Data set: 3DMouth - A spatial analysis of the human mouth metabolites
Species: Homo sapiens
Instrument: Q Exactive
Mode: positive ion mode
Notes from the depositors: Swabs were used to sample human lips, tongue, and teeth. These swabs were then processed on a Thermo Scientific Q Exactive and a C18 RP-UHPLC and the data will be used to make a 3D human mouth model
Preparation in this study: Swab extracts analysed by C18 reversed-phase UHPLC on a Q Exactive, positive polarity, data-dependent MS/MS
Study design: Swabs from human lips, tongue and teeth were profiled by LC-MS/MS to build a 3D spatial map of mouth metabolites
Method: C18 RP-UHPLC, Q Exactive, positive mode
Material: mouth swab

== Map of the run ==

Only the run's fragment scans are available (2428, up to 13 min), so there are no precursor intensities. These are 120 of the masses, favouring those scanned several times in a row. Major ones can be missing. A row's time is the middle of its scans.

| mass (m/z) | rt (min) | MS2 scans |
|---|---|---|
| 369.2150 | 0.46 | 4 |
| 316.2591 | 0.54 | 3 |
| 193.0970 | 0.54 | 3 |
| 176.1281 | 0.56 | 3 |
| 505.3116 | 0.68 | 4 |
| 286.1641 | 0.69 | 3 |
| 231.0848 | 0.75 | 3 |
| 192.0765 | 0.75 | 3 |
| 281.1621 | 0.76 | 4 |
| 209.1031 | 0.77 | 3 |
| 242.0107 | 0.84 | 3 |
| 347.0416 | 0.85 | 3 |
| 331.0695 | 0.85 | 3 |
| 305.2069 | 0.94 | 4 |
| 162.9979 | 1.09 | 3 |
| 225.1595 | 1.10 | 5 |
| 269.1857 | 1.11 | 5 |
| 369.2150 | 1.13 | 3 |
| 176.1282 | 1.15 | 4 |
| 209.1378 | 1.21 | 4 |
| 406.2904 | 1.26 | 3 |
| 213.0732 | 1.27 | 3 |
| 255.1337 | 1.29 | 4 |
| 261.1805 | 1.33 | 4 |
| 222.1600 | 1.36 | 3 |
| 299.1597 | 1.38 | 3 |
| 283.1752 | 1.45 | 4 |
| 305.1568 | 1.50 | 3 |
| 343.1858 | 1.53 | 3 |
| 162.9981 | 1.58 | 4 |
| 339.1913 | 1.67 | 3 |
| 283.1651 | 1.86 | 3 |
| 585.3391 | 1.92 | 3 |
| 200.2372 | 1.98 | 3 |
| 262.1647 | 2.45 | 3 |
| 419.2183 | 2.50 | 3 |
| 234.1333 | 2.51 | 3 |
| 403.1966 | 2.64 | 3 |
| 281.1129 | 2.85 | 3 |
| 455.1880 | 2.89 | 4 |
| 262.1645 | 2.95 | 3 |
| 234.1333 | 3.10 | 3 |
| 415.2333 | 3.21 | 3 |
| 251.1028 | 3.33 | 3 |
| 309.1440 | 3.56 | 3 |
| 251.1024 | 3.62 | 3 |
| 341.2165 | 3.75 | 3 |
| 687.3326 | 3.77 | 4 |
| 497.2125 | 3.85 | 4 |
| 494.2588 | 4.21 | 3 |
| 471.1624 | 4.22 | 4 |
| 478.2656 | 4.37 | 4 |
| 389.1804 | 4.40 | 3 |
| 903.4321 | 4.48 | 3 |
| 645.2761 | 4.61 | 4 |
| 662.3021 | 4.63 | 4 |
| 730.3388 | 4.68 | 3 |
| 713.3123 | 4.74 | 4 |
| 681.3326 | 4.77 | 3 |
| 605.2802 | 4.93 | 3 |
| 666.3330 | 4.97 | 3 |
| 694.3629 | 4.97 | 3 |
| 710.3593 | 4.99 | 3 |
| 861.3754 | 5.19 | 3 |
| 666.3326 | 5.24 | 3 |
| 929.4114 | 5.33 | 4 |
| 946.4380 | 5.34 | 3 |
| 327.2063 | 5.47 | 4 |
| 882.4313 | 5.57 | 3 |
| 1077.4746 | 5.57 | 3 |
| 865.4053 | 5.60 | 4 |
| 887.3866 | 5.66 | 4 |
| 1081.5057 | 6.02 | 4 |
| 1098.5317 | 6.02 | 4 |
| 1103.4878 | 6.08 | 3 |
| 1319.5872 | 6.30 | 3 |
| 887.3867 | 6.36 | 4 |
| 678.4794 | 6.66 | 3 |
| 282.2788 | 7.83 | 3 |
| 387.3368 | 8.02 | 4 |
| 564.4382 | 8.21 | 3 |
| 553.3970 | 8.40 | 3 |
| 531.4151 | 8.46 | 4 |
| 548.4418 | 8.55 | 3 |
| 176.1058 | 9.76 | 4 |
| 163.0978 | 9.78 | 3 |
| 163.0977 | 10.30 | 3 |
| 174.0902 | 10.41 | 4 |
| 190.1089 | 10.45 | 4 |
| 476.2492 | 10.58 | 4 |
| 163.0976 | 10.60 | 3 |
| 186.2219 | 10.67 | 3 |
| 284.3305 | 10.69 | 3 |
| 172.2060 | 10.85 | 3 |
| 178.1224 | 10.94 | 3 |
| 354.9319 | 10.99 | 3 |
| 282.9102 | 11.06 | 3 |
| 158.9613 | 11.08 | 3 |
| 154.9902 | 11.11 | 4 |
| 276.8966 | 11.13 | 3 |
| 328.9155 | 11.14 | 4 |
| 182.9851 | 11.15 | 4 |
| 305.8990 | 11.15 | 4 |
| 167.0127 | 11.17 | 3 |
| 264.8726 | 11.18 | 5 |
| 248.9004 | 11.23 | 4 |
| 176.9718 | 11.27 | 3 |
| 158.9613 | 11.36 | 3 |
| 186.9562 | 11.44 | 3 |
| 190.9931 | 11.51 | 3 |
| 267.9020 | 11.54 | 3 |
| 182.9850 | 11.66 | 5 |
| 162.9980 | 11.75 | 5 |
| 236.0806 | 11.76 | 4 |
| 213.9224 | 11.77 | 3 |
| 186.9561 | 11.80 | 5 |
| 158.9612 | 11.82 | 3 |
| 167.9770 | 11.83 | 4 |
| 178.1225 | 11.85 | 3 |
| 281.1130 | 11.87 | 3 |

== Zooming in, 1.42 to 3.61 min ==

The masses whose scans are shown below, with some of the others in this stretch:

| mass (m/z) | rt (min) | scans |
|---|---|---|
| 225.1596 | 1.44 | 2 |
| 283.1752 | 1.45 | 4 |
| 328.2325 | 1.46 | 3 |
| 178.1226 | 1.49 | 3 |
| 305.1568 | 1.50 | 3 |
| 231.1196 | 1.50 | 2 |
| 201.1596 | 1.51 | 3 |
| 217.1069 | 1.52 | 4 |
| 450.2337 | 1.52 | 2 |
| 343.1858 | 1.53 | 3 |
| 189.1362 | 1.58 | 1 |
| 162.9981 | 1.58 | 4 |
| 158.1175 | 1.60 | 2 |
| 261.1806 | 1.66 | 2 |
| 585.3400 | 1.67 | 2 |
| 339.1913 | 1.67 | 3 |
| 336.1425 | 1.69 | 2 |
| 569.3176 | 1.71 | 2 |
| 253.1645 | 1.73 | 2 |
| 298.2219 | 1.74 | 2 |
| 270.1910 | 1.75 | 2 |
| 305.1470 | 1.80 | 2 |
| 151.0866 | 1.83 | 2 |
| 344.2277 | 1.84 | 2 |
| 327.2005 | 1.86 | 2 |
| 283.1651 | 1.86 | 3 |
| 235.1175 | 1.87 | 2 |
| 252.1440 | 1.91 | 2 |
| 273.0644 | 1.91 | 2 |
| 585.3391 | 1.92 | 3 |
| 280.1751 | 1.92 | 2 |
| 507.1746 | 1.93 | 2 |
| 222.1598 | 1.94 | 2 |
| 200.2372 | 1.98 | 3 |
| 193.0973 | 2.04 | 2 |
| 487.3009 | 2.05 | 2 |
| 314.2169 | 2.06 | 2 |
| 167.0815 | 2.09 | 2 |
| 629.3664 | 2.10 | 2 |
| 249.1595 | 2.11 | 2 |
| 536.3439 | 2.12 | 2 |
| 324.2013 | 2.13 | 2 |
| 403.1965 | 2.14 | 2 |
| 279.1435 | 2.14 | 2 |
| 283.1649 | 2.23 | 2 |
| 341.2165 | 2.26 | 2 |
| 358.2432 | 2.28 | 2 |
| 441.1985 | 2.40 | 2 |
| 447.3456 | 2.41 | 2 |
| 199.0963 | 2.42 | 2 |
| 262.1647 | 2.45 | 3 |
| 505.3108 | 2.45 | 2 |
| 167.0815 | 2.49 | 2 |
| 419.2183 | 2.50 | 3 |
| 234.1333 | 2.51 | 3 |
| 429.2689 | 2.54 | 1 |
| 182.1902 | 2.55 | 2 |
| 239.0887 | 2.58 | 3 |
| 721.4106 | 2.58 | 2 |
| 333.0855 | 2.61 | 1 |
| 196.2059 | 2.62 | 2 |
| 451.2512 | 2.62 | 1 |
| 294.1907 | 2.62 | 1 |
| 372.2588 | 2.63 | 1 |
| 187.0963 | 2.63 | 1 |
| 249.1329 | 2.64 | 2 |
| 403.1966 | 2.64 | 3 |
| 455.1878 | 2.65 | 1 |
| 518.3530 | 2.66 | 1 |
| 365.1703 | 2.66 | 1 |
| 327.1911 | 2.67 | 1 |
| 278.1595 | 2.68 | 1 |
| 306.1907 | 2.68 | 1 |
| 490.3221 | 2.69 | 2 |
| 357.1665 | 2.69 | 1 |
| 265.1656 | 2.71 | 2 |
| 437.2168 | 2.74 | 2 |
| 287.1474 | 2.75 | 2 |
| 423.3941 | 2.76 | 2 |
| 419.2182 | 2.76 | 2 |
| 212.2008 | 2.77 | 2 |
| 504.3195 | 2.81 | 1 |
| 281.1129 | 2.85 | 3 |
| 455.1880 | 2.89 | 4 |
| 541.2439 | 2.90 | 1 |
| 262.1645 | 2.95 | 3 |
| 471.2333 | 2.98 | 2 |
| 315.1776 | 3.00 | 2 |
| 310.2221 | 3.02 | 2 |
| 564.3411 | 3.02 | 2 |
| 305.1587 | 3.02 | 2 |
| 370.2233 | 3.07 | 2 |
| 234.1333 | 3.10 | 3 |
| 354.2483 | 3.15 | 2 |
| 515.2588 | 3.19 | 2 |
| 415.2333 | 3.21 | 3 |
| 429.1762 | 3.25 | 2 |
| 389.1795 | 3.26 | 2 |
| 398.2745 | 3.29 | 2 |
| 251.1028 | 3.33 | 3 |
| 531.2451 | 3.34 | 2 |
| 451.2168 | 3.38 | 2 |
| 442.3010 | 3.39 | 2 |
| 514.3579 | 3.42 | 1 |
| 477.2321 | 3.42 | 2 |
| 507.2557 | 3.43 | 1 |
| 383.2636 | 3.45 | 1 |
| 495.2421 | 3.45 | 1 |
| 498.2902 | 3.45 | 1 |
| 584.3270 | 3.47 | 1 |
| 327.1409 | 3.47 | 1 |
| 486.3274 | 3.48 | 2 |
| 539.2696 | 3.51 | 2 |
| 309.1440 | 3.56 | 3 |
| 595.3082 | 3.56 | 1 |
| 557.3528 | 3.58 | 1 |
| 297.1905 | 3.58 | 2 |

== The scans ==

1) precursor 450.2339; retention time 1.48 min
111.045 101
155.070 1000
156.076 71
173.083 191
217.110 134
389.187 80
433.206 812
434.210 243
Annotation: [M+NH4]+ of C20H32O10, probably 1,4,7,14,17,20-hexaoxacyclohexacosane-8,13,21,26-tetrone, O=C1CCCCC(=O)OCCOCCOC(=O)CCCCC(=O)OCCOCCO1. Class: Carboxylic acids and derivatives.
Ranked candidates for C20H32O10 [M+NH4]+:
  1,4,7,14,17,20-hexaoxacyclohexacosane-8,13,21,26-tetrone, O=C1CCCCC(=O)OCCOCCOC(=O)CCCCC(=O)OCCOCCO1, p=0.74
  other, p=0.26
Peaks:
  111.045 C6H7O2+
  433.206 C20H33O10+

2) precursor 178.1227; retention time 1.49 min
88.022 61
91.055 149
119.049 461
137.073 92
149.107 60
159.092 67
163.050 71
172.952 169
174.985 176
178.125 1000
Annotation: Precursor loses C3H9N to 119.049. By mass alone: 91.055 C7H7+.

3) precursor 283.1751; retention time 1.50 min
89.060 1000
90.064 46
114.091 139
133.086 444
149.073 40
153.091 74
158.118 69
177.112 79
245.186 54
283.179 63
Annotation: [M+H]+ of C12H26O7, probably Hexaethylene glycol, OCCOCCOCCOCCOCCOCCO. Class: Organooxygen compounds.
Ranked candidates for C12H26O7 [M+H]+:
  Hexaethylene glycol, OCCOCCOCCOCCOCCOCCO, p=0.81
  other, p=0.19
Peaks:
  89.060 C4H9O2+ (piece *CCOCCO)
  133.086 C6H13O3+ (piece *CCOCCOCCO)
  153.091 C9H13O2+
  177.112 C8H17O4+ (piece *CCOCCOCCOCCO)
  283.179 C12H27O7+ (precursor)

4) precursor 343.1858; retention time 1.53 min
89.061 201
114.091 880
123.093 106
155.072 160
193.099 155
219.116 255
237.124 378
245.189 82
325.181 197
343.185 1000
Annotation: By mass alone: 123.093 C7H11N2+, 89.061 C4H9O2+. Tentative formulas, best first: C16H27N2O6+ 0.25.

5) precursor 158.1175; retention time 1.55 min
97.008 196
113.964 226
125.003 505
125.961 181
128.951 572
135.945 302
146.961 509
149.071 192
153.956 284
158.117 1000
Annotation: Best ion formula, uncertain: C8H16NO2+. The call may need more than this one scan. Some main peaks are unassigned, so the spectrum may be mixed.

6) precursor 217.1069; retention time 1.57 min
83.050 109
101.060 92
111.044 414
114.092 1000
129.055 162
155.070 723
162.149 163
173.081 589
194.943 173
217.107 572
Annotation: Best ion formula, uncertain: C10H17O5+. Class: Carboxylic acids and derivatives.
Peaks:
  83.050 C5H7O+
  101.060 C5H9O2+
  111.044 C6H7O2+
  129.055 C6H9O3+
  173.081 C8H13O4+
  217.107 C10H17O5+ (precursor)

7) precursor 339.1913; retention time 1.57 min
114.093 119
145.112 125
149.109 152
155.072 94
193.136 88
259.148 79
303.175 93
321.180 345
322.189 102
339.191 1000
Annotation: C17H27N2O5+; most likely C17H26N2O5 as [M+H]+. No structure assigned. This scan alone may not settle the call.
Peaks:
  114.093 C6H12NO+
  193.136 C11H17N2O+
  321.180 C17H25N2O4+
  339.191 C17H27N2O5+ (precursor)

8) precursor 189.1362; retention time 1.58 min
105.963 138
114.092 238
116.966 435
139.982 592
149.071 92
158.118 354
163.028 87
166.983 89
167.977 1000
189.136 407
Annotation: Unassigned.

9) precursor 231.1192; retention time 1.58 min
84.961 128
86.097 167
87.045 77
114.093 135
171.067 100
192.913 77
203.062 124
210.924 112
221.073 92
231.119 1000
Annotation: By mass alone: 114.093 C6H12NO+, 87.045 C4H7O2+.

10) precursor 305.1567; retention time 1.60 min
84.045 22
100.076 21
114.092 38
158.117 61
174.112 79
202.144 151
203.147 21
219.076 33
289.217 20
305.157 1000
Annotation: Comes out with scan 3, and the two masses fit one molecule, C12H26O7, as [M+H]+ there and [M+Na]+ here. So this ion is probably C12H26NaO7+.

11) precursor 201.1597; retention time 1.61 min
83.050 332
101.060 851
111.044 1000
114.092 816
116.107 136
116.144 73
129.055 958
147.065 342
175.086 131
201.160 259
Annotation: C10H21N2O2+; most likely C10H20N2O2 as [M+H]+. No structure assigned.

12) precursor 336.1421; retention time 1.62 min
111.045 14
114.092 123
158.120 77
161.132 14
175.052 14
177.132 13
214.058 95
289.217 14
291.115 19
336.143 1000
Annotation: Best ion formula, uncertain: C16H19N5NaO2+.
Peaks:
  111.045 C6H7O2+
  114.092 C6H12NO+
  161.132 C12H17+
  214.058 C9H9N3NaO2+
  336.143 C16H19N5NaO2+ (precursor)

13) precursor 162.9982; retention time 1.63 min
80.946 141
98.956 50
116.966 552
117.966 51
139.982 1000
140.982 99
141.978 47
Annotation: Reads as inorganic or metal-containing ion.

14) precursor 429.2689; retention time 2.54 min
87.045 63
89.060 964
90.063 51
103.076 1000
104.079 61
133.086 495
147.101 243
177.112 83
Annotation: [M+H]+ of C19H40O10, probably nonaethylene glycol monomethyl ether, COCCOCCOCCOCCOCCOCCOCCOCCOCCO. Class: Organooxygen compounds.
Ranked candidates for C19H40O10 [M+H]+:
  nonaethylene glycol monomethyl ether, COCCOCCOCCOCCOCCOCCOCCOCCOCCO, p=0.76
  other, p=0.24
Peaks:
  87.045 C4H7O2+
  89.060 C4H9O2+
  103.076 C5H11O2+ (piece *CCOCCOC)
  133.086 C6H13O3+
  147.101 C7H15O3+ (piece *CCOCCOCCOC)
  177.112 C8H17O4+

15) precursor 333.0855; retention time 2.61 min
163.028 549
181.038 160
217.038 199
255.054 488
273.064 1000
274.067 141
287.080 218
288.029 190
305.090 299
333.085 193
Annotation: Precursor loses CO to 305.090, C2H7N to 288.029, CH2O2 to 287.080, C2H4O2 to 273.064. Tentative formulas, best first: C12H18N2O7P+ 0.10.

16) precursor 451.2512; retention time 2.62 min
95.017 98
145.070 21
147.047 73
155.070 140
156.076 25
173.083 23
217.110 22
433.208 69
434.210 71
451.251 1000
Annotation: Elutes with scan 14, and the two masses fit one molecule, C19H40O10, as [M+H]+ there and [M+Na]+ here. That would make the ion C19H40NaO10+.

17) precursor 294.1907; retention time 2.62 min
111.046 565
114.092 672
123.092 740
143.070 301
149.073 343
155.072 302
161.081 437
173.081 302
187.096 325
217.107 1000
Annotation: Best ion formula, uncertain: C13H28NO6+. This scan alone may not settle the call.
Peaks:
  111.046 C6H7O2+
  143.070 C7H11O3+
  161.081 C7H13O4+
  217.107 C10H17O5+

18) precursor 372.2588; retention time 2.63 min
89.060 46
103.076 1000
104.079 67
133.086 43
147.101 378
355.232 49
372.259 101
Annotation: [M+NH4]+ of C16H34O8, probably COCCOCCOCCOCCOCCOCCOCCOC. Class: Organooxygen compounds.
Ranked candidates for C16H34O8 [M+NH4]+:
  COCCOCCOCCOCCOCCOCCOCCOC, p=0.80
  other, p=0.20
Peaks:
  89.060 C4H9O2+ (piece *COCCOC)
  103.076 C5H11O2+ (piece *CCOCCOC)
  133.086 C6H13O3+ (piece *COCCOCCOC)
  147.101 C7H15O3+ (piece *CCOCCOCCOC)
  355.232 C16H35O8+
  372.259 C16H38NO8+ (precursor)

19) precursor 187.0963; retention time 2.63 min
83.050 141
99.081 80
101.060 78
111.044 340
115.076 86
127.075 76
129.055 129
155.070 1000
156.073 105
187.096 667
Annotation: C9H15O4+; most likely C9H14O4 as [M+H]+. No structure assigned.
Peaks:
  83.050 C5H7O+
  99.081 C6H11O+
  101.060 C5H9O2+
  111.044 C6H7O2+
  115.076 C6H11O2+
  127.075 C7H11O2+
  129.055 C6H9O3+
  187.096 C9H15O4+ (precursor)

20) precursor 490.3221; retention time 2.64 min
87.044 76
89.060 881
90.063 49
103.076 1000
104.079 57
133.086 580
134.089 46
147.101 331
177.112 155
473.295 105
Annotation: [M+NH4]+ of C21H44O11, probably COCCOCCOCCOCCOCCOCCOCCOCCOCCOCCO. Class: Organooxygen compounds.
Ranked candidates for C21H44O11 [M+NH4]+:
  COCCOCCOCCOCCOCCOCCOCCOCCOCCOCCO, p=0.75
  other, p=0.25
Peaks:
  87.044 C4H7O2+
  89.060 C4H9O2+
  103.076 C5H11O2+ (piece *CCOCCOC)
  133.086 C6H13O3+
  147.101 C7H15O3+ (piece *CCOCCOCCOC)
  177.112 C8H17O4+
  473.295 C21H45O11+

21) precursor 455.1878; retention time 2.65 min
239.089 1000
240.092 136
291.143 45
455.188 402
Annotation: Best ion formula, uncertain: C20H32NaO10+.
Peaks:
  239.089 C10H16NaO5+
  455.188 C20H32NaO10+ (precursor)

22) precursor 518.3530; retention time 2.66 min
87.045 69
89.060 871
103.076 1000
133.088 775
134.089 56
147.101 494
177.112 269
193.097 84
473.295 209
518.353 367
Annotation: Precursor loses C2H7N to 473.295. By mass alone: 89.060 C4H9O2+, 87.045 C4H7O2+.

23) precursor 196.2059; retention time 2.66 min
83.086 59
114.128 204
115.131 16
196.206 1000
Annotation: [M+H]+ of C13H25N, probably N,N-Dicyclohexylmethylamine, CN(C1CCCCC1)C1CCCCC1. Class: Organonitrogen compounds.
Ranked candidates for C13H25N [M+H]+:
  N,N-Dicyclohexylmethylamine, CN(C1CCCCC1)C1CCCCC1, p=0.88
  N-hept-6-enylcyclohexanamine, C=CCCCCCNC1CCCCC1, p=0.05
  other, p=0.07
Peaks:
  83.086 C6H11+ (piece *C1CCCCC1)
  114.128 C7H16N+ (piece *N(C)C1CCCCC1)
  196.206 C13H26N+ (precursor)

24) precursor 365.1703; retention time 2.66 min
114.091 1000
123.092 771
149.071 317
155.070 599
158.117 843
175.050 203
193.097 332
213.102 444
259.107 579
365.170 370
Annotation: Ion formula C18H25N2O6+; adduct and structure open.
Peaks:
  114.091 C6H12NO+
  123.092 C7H11N2+
  149.071 C8H9N2O+
  158.117 C8H16NO2+
  175.050 C9H7N2O2+
  193.097 C10H13N2O2+
  213.102 C13H13N2O+
  259.107 C14H15N2O3+
  365.170 C18H25N2O6+ (precursor)

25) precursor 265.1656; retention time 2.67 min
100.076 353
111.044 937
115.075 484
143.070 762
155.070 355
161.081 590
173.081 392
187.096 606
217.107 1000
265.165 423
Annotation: Best ion formula, uncertain: C13H21N4O2+.
Peaks:
  100.076 C5H10NO+
  111.044 C6H7O2+
  115.075 C6H11O2+
  217.107 C11H13N4O+
  265.165 C13H21N4O2+ (precursor)

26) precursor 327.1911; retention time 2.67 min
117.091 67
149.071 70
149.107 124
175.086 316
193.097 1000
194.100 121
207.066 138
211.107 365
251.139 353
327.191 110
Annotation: Tentative formulas, best first: C16H27N2O5+ 0.25.

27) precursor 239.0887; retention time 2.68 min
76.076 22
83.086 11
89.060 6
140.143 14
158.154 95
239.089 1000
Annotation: Ion formula C10H16NaO5+; adduct and structure open. This ion alone may not settle the call.

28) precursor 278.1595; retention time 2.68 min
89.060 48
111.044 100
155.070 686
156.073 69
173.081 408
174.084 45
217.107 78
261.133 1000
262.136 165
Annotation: [M+NH4]+ of C12H20O6; best candidate, uncertain: 1,4,7,10-tetraoxacyclohexadecane-11,16-dione, O=C1CCCCC(=O)OCCOCCOCCO1.
Ranked candidates for C12H20O6 [M+NH4]+:
  1,4,7,10-tetraoxacyclohexadecane-11,16-dione, O=C1CCCCC(=O)OCCOCCOCCO1, p=0.61
  other, p=0.39
Peaks:
  89.060 C4H9O2+
  111.044 C6H7O2+
  173.081 C8H13O4+
  217.107 C10H17O5+
  261.133 C12H21O6+

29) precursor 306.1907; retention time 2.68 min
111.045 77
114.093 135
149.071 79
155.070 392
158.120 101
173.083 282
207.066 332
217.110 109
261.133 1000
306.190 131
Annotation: Precursor loses C2H7N to 261.133. By mass alone: 114.093 C6H12NO+.

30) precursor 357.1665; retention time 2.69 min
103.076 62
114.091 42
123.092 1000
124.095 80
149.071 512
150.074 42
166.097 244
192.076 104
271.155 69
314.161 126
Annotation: Best ion formula, uncertain: C17H21N6O3+.
Peaks:
  103.076 C5H11O2+
  114.091 C6H12NO+
  123.092 C7H11N2+
  149.071 C8H9N2O+
  166.097 C8H12N3O+
  192.076 C9H10N3O2+
  314.161 C16H20N5O2+

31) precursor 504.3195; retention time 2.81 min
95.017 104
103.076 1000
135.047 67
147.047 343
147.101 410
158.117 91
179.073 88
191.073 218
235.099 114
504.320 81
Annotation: Best ion formula, uncertain: C25H46NO9+. The call may need more than this one scan.
Peaks:
  103.076 C5H11O2+
  147.101 C7H15O3+
  158.117 C8H16NO2+
  504.320 C25H46NO9+ (precursor)

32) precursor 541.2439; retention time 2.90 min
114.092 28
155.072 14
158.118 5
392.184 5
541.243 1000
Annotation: Best ion formula, uncertain: C22H46KO10S+. This ion alone may not settle the call.

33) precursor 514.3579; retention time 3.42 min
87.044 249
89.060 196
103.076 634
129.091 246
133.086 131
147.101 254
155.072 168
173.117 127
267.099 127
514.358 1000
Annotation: By mass alone: 89.060 C4H9O2+, 87.044 C4H7O2+.

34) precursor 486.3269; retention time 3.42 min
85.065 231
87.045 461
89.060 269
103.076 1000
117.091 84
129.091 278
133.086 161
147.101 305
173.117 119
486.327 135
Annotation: [M+NH4]+ of C22H44O10; best candidate, uncertain: C=CCOCCOCCOCCOCCOCCOCCOCCOCCOCCOC. Class: Organooxygen compounds.
Ranked candidates for C22H44O10 [M+NH4]+:
  C=CCOCCOCCOCCOCCOCCOCCOCCOCCOCCOC, p=0.61
  other, p=0.39
Peaks:
  85.065 C5H9O+
  87.045 C4H7O2+
  89.060 C4H9O2+
  103.076 C5H11O2+
  117.091 C6H13O2+
  129.091 C7H13O2+
  133.086 C6H13O3+
  147.101 C7H15O3+
  173.117 C9H17O3+
  486.327 C22H48NO10+ (precursor)

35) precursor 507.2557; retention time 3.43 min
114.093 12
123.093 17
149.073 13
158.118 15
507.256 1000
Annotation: Elutes with scan 34, and together they fit one molecule, C22H44O10, as [M+NH4]+ there and [M+K]+ here. So this ion is probably C22H44KO10+.

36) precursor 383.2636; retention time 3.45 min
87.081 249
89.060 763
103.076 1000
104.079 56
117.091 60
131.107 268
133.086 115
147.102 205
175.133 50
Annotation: [M+H]+ of C18H38O8; best candidate, uncertain: CCCOCCOCCOCCOCCOCCOCCOCCOC. Class: Organooxygen compounds.
Ranked candidates for C18H38O8 [M+H]+:
  CCCOCCOCCOCCOCCOCCOCCOCCOC, p=0.52
  COCCOCCOCCOCCOCCOCCOCCOC(C)C, p=0.13
  other, p=0.35
Peaks:
  87.081 C5H11O+
  89.060 C4H9O2+
  103.076 C5H11O2+
  117.091 C6H13O2+
  131.107 C7H15O2+
  133.086 C6H13O3+
  147.102 C7H15O3+
  175.133 C9H19O3+

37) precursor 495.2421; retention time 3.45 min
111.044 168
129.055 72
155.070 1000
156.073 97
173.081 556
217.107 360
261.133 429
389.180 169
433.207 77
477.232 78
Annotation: Best ion formula, uncertain: C22H39O12+. This ion alone may not settle the call.
Peaks:
  111.044 C6H7O2+
  129.055 C6H9O3+
  173.081 C8H13O4+
  217.107 C10H17O5+
  261.133 C12H21O6+
  389.180 C18H29O9+
  433.207 C20H33O10+
  477.232 C22H37O11+

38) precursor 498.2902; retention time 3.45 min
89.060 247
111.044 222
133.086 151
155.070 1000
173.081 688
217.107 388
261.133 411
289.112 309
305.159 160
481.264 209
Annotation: Best ion formula, uncertain: C22H44NO11+.
Peaks:
  89.060 C4H9O2+
  111.044 C6H7O2+
  133.086 C6H13O3+
  173.081 C8H13O4+
  217.107 C10H17O5+
  261.133 C12H21O6+
  289.112 C9H21O10+
  305.159 C14H25O7+
  481.264 C22H41O11+

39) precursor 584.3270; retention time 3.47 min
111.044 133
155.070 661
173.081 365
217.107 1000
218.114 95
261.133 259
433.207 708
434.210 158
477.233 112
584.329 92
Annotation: C26H50NO13+; most likely C26H46O13 as [M+NH4]+. No structure assigned.
Ranked candidates for C26H46O13 [M+NH4]+:
  CCOCCOCCOC(=O)CCCCC(=O)OCCOCCOC(=O)CCCCC(=O)OCCOCCO (in silico), p=0.12
  other, p=0.88
Peaks:
  111.044 C6H7O2+
  173.081 C8H13O4+
  217.107 C10H17O5+
  261.133 C12H21O6+
  584.329 C26H50NO13+ (precursor)

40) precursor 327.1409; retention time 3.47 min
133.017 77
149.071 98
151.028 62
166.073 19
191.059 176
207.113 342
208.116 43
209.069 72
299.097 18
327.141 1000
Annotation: Probably not a sample metabolite as such: calcium adduct ion, CaC14H27N2O2S+.

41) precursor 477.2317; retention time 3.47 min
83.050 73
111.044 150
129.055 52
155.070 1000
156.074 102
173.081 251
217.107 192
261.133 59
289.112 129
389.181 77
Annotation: C22H37O11+; most likely C22H36O11 as [M+H]+. No structure assigned.
Ranked candidates for C22H36O11 [M+H]+:
  O=C1CCCCC(=O)OCCOCCOC(=O)CCCCC(=O)OCCOCCOCCO1 (in silico), p=0.20
  other, p=0.80
Peaks:
  83.050 C5H7O+
  111.044 C6H7O2+
  129.055 C6H9O3+
  173.081 C8H13O4+
  217.107 C10H17O5+
  261.133 C12H21O6+
  289.112 C9H21O10+
  389.181 C18H29O9+

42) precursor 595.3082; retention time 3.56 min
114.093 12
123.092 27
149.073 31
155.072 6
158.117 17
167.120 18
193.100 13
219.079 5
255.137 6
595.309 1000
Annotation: C26H52KO12+; most likely C26H52O12 as [M+K]+. No structure assigned. Class: Organooxygen compounds. This ion alone may not settle the call.
Peaks:
  149.073 C8H14K+
  167.120 C9H20K+
  595.309 C26H52KO12+ (precursor)

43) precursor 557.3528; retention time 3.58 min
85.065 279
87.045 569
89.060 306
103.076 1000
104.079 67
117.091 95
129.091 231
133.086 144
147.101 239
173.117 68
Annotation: Comes out with scan 42, and the two masses fit one molecule, C26H52O12, as [M+K]+ there and [M+H]+ here. [M+H]+ of C26H52O12; best candidate, uncertain: C=CCOCCOCCOCCOCCOCCOCCOCCOCCOCCOCCOCCOC. Class: Organooxygen compounds.
Ranked candidates for C26H52O12 [M+H]+:
  C=CCOCCOCCOCCOCCOCCOCCOCCOCCOCCOCCOCCOC, p=0.61
  COCCOCCOCCOCCOCCOCCOCCOCCOCCOCCOC1CCCCO1, p=0.06
  C=COCCCOCCOCCOCCOCCOCCOCCOCCOCCOCCOCCOC, p=0.03
  other, p=0.30
Peaks:
  85.065 C5H9O+
  87.045 C4H7O2+
  89.060 C4H9O2+
  103.076 C5H11O2+
  117.091 C6H13O2+
  129.091 C7H13O2+
  133.086 C6H13O3+
  147.101 C7H15O3+
  173.117 C9H17O3+

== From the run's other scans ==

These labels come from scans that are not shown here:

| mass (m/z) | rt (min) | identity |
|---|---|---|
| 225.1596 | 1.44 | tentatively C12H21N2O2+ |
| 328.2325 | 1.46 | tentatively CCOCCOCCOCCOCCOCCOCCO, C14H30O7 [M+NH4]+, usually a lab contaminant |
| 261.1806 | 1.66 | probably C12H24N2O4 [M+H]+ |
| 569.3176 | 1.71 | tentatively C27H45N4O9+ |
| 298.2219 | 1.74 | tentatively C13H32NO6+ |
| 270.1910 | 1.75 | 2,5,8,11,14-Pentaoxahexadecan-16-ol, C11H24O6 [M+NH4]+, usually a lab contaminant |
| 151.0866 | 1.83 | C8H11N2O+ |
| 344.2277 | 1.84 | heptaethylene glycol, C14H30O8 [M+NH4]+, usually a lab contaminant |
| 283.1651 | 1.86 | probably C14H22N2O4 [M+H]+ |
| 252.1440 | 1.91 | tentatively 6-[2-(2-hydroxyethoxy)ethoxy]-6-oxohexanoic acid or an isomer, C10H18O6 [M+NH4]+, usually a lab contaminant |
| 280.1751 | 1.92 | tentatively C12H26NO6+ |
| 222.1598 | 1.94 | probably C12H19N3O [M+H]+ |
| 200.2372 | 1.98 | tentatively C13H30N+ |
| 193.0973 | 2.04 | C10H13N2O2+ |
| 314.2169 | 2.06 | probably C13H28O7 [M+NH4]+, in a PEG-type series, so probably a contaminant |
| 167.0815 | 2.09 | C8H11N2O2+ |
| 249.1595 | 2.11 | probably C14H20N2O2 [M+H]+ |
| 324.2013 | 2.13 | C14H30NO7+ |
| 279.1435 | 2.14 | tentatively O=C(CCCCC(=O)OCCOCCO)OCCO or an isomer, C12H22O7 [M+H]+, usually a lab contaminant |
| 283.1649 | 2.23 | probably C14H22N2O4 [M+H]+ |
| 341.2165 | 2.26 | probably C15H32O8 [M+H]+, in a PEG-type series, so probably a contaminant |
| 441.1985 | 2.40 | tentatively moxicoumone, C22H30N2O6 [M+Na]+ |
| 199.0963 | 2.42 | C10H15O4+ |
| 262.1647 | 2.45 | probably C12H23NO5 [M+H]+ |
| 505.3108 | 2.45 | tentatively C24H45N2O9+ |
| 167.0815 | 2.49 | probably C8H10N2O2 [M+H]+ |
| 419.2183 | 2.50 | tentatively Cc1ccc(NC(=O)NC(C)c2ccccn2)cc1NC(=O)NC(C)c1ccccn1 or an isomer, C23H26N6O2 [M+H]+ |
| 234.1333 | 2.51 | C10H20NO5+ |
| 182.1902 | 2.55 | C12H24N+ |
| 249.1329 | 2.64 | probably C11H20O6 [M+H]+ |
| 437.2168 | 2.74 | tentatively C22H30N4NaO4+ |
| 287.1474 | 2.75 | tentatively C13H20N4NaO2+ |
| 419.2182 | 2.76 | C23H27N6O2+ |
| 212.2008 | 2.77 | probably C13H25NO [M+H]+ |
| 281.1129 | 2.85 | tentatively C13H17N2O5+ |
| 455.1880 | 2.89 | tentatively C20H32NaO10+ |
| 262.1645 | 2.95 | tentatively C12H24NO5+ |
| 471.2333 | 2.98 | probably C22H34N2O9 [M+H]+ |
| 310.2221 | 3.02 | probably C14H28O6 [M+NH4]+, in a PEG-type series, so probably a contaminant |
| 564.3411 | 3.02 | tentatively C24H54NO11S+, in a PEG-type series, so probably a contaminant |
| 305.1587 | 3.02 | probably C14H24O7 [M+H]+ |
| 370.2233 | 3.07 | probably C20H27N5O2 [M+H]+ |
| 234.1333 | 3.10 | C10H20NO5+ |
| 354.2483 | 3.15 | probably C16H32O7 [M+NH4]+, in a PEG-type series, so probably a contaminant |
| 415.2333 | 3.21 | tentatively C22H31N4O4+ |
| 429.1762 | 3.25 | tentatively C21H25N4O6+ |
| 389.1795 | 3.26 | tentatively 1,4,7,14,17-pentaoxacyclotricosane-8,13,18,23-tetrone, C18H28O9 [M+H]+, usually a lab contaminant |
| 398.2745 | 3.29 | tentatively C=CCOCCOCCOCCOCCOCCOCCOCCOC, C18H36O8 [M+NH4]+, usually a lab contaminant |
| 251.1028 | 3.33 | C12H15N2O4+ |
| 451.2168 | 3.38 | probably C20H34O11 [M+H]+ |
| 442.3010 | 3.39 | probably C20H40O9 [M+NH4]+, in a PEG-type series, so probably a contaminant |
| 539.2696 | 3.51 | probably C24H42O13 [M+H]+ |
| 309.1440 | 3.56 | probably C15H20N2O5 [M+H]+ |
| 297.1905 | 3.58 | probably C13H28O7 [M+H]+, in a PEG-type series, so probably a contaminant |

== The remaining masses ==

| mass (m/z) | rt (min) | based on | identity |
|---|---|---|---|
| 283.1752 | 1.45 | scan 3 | likely Hexaethylene glycol, C12H26O7 [M+H]+, usually a lab contaminant |
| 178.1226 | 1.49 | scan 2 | unassigned |
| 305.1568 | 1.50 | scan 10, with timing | probably [M+Na]+ of the molecule that gives 283.1752 (likely Hexaethylene glycol), usually a lab contaminant |
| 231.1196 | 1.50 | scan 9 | unassigned |
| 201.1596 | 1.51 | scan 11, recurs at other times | probably C10H20N2O2 [M+H]+ (perhaps background, or a peak's tail) |
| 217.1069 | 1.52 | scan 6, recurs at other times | tentatively C10H17O5+ (perhaps background, or a peak's tail) |
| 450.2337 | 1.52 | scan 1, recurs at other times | likely 1,4,7,14,17,20-hexaoxacyclohexacosane-8,13,21,26-tetrone, C20H32O10 [M+NH4]+, usually a lab contaminant (perhaps background, or a peak's tail) |
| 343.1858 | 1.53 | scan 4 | unassigned |
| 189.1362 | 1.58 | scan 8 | unassigned |
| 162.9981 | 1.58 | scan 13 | probably an inorganic or metal-containing ion |
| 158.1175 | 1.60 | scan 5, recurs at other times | tentatively C8H16NO2+ (the spectrum may be mixed) (perhaps background, or a peak's tail) |
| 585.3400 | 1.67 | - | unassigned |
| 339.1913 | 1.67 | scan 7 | probably C17H26N2O5 [M+H]+ |
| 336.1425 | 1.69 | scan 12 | tentatively C16H19N5NaO2+ |
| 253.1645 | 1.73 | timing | probably [M+H]+ of the molecule that gives 270.1910 (2,5,8,11,14-Pentaoxahexadecan-16-ol), usually a lab contaminant |
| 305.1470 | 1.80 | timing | probably [M+Na]+ of the molecule that gives 283.1651 (C14H22N2O4) |
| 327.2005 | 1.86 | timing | probably [M+H]+ of the molecule that gives 344.2277 (heptaethylene glycol), usually a lab contaminant |
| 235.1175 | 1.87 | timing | probably [M+H]+ of the molecule that gives 252.1440 (C10H18O6), usually a lab contaminant |
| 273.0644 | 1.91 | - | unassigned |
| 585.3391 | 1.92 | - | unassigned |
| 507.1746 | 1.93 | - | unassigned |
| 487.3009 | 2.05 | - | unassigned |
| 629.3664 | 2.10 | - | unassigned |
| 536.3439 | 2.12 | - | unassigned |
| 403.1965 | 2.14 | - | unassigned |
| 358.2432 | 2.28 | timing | probably [M+NH4]+ of the molecule that gives 341.2165 (C15H32O8), in a PEG-type series, so probably a contaminant |
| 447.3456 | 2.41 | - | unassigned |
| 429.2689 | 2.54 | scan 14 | likely nonaethylene glycol monomethyl ether, C19H40O10 [M+H]+, usually a lab contaminant |
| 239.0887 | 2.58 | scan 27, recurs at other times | probably C10H16NaO5+ (perhaps background, or a peak's tail) |
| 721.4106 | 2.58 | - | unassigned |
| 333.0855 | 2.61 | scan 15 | unassigned |
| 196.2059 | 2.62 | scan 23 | likely N,N-Dicyclohexylmethylamine, C13H25N [M+H]+, usually a lab contaminant |
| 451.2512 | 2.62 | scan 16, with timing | probably [M+Na]+ of the molecule that gives 429.2689 (likely nonaethylene glycol monomethyl ether), usually a lab contaminant |
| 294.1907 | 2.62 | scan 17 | tentatively C13H28NO6+ |
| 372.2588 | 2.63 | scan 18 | likely COCCOCCOCCOCCOCCOCCOCCOC, C16H34O8 [M+NH4]+, usually a lab contaminant |
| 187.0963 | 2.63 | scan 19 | probably C9H14O4 [M+H]+ |
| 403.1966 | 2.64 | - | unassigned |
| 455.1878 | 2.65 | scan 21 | tentatively C20H32NaO10+ |
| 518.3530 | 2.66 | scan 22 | unassigned |
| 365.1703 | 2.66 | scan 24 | C18H25N2O6+ |
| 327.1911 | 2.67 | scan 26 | unassigned |
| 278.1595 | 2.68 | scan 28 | tentatively 1,4,7,10-tetraoxacyclohexadecane-11,16-dione, C12H20O6 [M+NH4]+, usually a lab contaminant |
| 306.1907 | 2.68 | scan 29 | unassigned |
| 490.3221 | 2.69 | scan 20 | likely COCCOCCOCCOCCOCCOCCOCCOCCOCCOCCO, C21H44O11 [M+NH4]+, usually a lab contaminant |
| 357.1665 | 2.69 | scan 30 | tentatively C17H21N6O3+ |
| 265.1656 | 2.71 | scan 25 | tentatively C13H21N4O2+ |
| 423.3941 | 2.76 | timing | probably [2M+H]+ of the molecule that gives 212.2008 (C13H25NO) |
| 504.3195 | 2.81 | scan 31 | tentatively C25H46NO9+, in a PEG-type series, so probably a contaminant |
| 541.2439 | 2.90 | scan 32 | tentatively C22H46KO10S+ |
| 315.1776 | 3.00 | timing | probably [M+Na]+ of the molecule that gives 310.2221 (C14H28O6), in a PEG-type series, so probably a contaminant |
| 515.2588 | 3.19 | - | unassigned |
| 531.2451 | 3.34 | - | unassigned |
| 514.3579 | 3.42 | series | probably an ethoxylated polymer, one of a series with steps of C2H4O |
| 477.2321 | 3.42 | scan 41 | probably C22H36O11 [M+H]+ |
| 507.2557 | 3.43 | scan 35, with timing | probably [M+K]+ of the molecule that gives 486.3274 (tentatively C=CCOCCOCCOCCOCCOCCOCCOCCOCCOCCOC), usually a lab contaminant |
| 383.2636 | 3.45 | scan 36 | tentatively CCCOCCOCCOCCOCCOCCOCCOCCOC, C18H38O8 [M+H]+, usually a lab contaminant |
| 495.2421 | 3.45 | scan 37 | tentatively C22H39O12+ |
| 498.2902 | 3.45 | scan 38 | tentatively C22H44NO11+ |
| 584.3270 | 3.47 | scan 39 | probably C26H46O13 [M+NH4]+ |
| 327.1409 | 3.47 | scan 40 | probably a calcium adduct ion |
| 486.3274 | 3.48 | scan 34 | tentatively C=CCOCCOCCOCCOCCOCCOCCOCCOCCOCCOC, C22H44O10 [M+NH4]+, usually a lab contaminant |
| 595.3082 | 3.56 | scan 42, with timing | probably [M+K]+ of the molecule that gives 557.3528 (tentatively C=CCOCCOCCOCCOCCOCCOCCOCCOCCOCCOCCOCCOC), usually a lab contaminant |
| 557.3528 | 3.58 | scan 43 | tentatively C=CCOCCOCCOCCOCCOCCOCCOCCOCCOCCOCCOCCOC, C26H52O12 [M+H]+, usually a lab contaminant |

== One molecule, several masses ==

- At 1.45 min, 2 masses probably come from one molecule, likely Hexaethylene glycol (C12H26O7), usually a lab contaminant: 283.1752 [M+H]+ and 305.1568 [M+Na]+.
- At 1.75 min, 2 masses probably come from one molecule, 2,5,8,11,14-Pentaoxahexadecan-16-ol (C11H24O6), usually a lab contaminant: 270.1910 [M+NH4]+ and 253.1645 [M+H]+.
- At 1.84 min, 2 masses probably come from one molecule, heptaethylene glycol (C14H30O8), usually a lab contaminant: 344.2277 [M+NH4]+ and 327.2005 [M+H]+.
- At 1.86 min, 2 masses probably come from one molecule, C14H22N2O4: 283.1651 [M+H]+ and 305.1470 [M+Na]+.
- At 1.91 min, 2 masses probably come from one molecule, tentatively 6-[2-(2-hydroxyethoxy)ethoxy]-6-oxohexanoic acid or an isomer (C10H18O6), usually a lab contaminant: 252.1440 [M+NH4]+ and 235.1175 [M+H]+.
- At 2.26 min, 2 masses probably come from one molecule, C15H32O8, in a PEG-type series, so probably a contaminant: 341.2165 [M+H]+ and 358.2432 [M+NH4]+.
- At 2.54 min, 2 masses probably come from one molecule, likely nonaethylene glycol monomethyl ether (C19H40O10), usually a lab contaminant: 429.2689 [M+H]+ and 451.2512 [M+Na]+.
- At 2.77 min, 2 masses probably come from one molecule, C13H25NO: 212.2008 [M+H]+ and 423.3941 [2M+H]+.
- At 3.02 min, 2 masses probably come from one molecule, C14H28O6, in a PEG-type series, so probably a contaminant: 310.2221 [M+NH4]+ and 315.1776 [M+Na]+.
- At 3.48 min, 2 masses probably come from one molecule, tentatively C=CCOCCOCCOCCOCCOCCOCCOCCOCCOCCOC (C22H44O10), usually a lab contaminant: 486.3274 [M+NH4]+ and 507.2557 [M+K]+.
- At 3.58 min, 2 masses probably come from one molecule, tentatively C=CCOCCOCCOCCOCCOCCOCCOCCOCCOCCOCCOCCOC (C26H52O12), usually a lab contaminant: 557.3528 [M+H]+ and 595.3082 [M+K]+.